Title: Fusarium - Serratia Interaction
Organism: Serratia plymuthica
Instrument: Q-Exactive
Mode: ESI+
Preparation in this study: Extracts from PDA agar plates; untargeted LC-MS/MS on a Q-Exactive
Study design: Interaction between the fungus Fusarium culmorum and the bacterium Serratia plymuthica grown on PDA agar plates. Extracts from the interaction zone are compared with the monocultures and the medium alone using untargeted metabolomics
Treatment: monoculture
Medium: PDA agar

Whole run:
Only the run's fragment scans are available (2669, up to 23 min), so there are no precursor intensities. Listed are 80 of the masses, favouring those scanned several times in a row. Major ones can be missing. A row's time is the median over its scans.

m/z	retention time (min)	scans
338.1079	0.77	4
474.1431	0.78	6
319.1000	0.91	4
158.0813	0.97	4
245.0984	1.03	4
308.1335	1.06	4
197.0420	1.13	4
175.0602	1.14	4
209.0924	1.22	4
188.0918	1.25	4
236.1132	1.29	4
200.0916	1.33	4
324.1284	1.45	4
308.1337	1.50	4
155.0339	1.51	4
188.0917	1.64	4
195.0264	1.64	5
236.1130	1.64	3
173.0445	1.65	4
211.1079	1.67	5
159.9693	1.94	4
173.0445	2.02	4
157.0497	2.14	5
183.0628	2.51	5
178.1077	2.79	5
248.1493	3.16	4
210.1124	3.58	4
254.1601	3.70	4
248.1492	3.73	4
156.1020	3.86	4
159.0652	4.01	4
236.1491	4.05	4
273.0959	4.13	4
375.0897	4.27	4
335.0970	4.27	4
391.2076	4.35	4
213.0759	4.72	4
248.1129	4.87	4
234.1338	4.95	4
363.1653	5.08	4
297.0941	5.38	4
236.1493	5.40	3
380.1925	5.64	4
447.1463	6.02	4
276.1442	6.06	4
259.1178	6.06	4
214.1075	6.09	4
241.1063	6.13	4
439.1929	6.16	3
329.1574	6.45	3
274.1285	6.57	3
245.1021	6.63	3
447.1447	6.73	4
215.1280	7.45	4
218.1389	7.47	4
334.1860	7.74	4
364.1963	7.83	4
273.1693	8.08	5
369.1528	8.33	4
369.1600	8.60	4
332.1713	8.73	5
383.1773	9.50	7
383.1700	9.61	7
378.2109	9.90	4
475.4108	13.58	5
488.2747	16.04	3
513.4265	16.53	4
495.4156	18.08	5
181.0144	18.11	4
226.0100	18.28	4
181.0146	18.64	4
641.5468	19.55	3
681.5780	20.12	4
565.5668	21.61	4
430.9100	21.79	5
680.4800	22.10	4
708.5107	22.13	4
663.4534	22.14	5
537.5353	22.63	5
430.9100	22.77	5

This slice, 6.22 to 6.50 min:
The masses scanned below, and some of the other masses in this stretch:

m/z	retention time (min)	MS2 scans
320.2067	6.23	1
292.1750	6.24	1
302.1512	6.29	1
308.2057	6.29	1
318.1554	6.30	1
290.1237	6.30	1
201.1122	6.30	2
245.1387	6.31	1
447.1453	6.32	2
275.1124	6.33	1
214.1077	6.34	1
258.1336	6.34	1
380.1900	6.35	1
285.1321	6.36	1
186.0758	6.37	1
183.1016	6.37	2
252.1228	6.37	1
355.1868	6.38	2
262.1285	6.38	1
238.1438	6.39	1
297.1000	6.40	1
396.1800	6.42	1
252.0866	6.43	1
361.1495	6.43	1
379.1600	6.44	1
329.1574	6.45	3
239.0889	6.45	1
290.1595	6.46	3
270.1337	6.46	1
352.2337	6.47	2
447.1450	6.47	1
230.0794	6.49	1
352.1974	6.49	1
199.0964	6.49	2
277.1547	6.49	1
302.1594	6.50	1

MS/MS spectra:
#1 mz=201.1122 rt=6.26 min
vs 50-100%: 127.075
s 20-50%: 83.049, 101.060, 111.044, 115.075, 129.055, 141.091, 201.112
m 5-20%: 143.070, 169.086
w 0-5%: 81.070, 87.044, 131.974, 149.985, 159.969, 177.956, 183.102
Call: Ion formula C10H17O4+; adduct and structure open. Confidence 1.00.

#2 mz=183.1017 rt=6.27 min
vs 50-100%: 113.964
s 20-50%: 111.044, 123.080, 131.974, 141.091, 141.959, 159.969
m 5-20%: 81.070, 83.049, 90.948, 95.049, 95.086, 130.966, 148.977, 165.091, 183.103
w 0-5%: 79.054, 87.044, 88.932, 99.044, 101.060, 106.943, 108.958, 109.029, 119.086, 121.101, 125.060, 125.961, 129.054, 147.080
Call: Mass differences fit C2H2O to 141.091, C2H4O2 to 123.080. Best ion formula, uncertain: C10H15O3+. Much of the strong signal is not assigned to this ion.

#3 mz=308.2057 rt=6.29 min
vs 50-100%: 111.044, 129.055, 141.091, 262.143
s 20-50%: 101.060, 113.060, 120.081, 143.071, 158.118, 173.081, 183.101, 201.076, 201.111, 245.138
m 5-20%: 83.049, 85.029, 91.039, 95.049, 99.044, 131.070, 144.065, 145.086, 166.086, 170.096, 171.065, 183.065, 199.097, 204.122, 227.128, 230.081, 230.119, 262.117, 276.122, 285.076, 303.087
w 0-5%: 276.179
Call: Fragments with one fitting formula: 158.118 C8H16NO2+, 120.081 C8H10N+, 101.060 C5H9O2+, 85.029 C4H5O2+, 83.049 C5H7O+. Often a marker: 120.081 (phenylalanine immonium); isomers are possible. No confident formula. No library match.

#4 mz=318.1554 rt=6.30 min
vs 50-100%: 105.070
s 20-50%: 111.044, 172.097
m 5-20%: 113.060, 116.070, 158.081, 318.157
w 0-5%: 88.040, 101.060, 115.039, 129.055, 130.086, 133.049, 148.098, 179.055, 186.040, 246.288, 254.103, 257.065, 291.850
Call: Best ion formula, uncertain: C15H20N5O3+. This spectrum alone may not be enough to confirm it. Confidence 0.66.
Chance of each structure for C15H19N5O3 [M+H]+: N-(1H-indolyl-3-carbonyl)-arginine (2), N=C(N)NCCCC(NC(=O)c1c[nH]c2ccccc12)C(=O)O: 34% | none of these: 66%

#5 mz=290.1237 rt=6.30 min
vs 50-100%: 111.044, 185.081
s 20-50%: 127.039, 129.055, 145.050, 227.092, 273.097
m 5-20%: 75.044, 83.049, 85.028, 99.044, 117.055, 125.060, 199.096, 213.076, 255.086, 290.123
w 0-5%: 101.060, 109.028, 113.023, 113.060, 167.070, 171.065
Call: Likely formula C12H16O7 ([M+NH4]+, ion C12H20NO7+). Confidence 1.00.

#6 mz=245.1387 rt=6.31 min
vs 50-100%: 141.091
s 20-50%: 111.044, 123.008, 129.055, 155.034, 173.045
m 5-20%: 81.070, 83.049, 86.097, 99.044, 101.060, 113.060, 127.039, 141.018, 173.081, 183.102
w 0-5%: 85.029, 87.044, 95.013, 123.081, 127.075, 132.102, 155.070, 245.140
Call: Fragments with one fitting formula: 141.091 C8H13O2+, 129.055 C6H9O3+, 127.039 C6H7O3+, 111.044 C6H7O2+, 99.044 C5H7O2+. No confident formula. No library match.

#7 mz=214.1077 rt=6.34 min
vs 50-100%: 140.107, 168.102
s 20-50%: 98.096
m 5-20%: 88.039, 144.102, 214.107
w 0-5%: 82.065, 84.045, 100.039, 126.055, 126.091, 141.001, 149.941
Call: Likely formula C10H15NO4 ([M+H]+, ion C10H16NO4+). Confidence 0.86. Likely class: Carboxylic acids and derivatives.
Chance of each structure for C10H15NO4 [M+H]+: 2-(2,4-dioxopyrrolidin-1-yl)-4-methylpentanoic acid, CC(C)CC(C(=O)O)N1CC(=O)CC1=O: 34% | 2-(2,5-dihydroxypyrrol-1-yl)-4-methylpentanoic acid, CC(C)CC(C(=O)O)n1c(O)ccc1O: 6% | none of these: 60%

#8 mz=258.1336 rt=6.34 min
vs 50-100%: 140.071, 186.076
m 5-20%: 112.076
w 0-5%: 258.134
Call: Likely formula C12H19NO5 ([M+H]+, ion C12H20NO5+). Confidence 0.92. Likely class: Carboxylic acids and derivatives.
Chance of each structure for C12H19NO5 [M+H]+: 5-(2-but-3-enoxyethylcarbamoyl)oxolane-2-carboxylic acid, C=CCCOCCNC(=O)C1CCC(C(=O)O)O1: 15% | C=C(C)COCCNC(=O)C1CCC(C(=O)O)O1: 3% | O=C(O)C1CCC(C(=O)NCCOCC2CC2)O1: 3% | none of these: 79%

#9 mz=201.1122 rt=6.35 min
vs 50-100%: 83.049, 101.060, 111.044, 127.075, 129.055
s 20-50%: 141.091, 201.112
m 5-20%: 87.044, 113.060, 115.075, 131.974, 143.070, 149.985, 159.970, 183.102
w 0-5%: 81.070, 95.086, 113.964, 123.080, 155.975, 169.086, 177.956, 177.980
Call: Ion formula C10H17O4+; adduct and structure open. Confidence 1.00.

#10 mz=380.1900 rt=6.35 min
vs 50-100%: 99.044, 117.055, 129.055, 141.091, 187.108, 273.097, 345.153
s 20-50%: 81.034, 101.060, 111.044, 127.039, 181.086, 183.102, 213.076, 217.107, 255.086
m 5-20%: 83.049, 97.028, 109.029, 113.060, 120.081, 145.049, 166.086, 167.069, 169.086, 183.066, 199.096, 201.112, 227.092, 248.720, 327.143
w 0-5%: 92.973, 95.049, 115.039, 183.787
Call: Mass differences fit H2O + NH3 to 345.153. Fragments with one fitting formula: 141.091 C8H13O2+, 129.055 C6H9O3+, 117.055 C5H9O3+, 101.060 C5H9O2+, 99.044 C5H7O2+. No confident formula. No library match.

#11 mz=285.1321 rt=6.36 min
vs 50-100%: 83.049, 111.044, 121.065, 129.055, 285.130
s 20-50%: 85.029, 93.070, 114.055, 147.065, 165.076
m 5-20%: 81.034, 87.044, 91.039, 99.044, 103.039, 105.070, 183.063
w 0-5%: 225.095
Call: Fragments with one fitting formula: 129.055 C6H9O3+, 121.065 C8H9O+, 111.044 C6H7O2+, 85.029 C4H5O2+, 83.049 C5H7O+. No confident formula. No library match.

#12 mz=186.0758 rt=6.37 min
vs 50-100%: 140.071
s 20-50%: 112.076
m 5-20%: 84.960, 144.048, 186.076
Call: Likely formula C8H11NO4 ([M+H]+, ion C8H12NO4+). Confidence 0.90. Likely class: Carboxylic acids and derivatives.

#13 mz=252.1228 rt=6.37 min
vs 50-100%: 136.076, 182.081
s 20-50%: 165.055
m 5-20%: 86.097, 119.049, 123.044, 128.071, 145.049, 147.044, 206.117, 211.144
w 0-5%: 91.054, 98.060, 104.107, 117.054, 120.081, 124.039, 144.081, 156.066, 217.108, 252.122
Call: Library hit: Tyr-C4:0; C13H17NO4; [M+H]+; c1(CC(NC(=O)CCC)C(=O)O)ccc(O)cc1.

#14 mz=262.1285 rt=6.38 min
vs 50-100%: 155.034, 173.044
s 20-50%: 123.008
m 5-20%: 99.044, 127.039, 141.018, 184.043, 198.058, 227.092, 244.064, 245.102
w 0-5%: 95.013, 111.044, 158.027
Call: Likely formula C11H16O6 ([M+NH4]+, ion C11H20NO6+). Confidence 0.99.

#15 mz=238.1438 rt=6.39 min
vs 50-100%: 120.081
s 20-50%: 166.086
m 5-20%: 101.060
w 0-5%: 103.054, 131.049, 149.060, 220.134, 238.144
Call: Likely formula C13H19NO3 ([M+H]+, ion C13H20NO3+). Confidence 0.97.

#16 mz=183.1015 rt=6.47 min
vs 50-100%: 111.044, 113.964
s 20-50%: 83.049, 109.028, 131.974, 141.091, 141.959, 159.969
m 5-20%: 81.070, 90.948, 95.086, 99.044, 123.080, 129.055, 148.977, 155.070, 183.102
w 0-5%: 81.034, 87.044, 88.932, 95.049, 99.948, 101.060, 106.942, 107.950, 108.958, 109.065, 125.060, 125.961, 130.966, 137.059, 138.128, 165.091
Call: Mass differences fit C2H2O to 141.091, C2H4O2 to 123.080. Best ion formula, uncertain: C10H15O3+. Much of the strong signal is not assigned to this ion.

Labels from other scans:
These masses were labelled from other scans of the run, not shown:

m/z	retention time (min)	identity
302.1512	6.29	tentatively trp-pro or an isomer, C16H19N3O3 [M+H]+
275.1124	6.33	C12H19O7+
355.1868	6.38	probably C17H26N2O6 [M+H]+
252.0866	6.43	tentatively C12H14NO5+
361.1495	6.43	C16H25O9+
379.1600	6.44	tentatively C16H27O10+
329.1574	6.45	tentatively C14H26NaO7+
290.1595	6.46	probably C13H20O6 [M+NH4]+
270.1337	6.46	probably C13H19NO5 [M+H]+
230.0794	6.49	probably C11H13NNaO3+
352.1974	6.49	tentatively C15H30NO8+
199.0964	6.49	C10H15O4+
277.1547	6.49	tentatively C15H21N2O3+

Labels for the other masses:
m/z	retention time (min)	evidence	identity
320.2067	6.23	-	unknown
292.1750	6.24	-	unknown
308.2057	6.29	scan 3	unknown
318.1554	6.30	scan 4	tentatively C15H20N5O3+
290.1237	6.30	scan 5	probably C12H16O7 [M+NH4]+
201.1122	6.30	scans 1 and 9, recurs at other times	C10H17O4+ (perhaps background, or a peak's tail)
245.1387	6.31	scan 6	unknown
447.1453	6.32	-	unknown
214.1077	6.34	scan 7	probably C10H15NO4 [M+H]+
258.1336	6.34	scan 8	probably C12H19NO5 [M+H]+
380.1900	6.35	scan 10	unknown
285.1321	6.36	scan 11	unknown
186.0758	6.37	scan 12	probably C8H11NO4 [M+H]+
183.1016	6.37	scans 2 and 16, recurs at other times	tentatively C10H15O3+ (the spectrum may be mixed) (perhaps background, or a peak's tail)
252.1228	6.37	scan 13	putatively Tyr-C4:0, C13H17NO4 [M+H]+
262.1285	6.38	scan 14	probably C11H16O6 [M+NH4]+
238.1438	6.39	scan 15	probably C13H19NO3 [M+H]+
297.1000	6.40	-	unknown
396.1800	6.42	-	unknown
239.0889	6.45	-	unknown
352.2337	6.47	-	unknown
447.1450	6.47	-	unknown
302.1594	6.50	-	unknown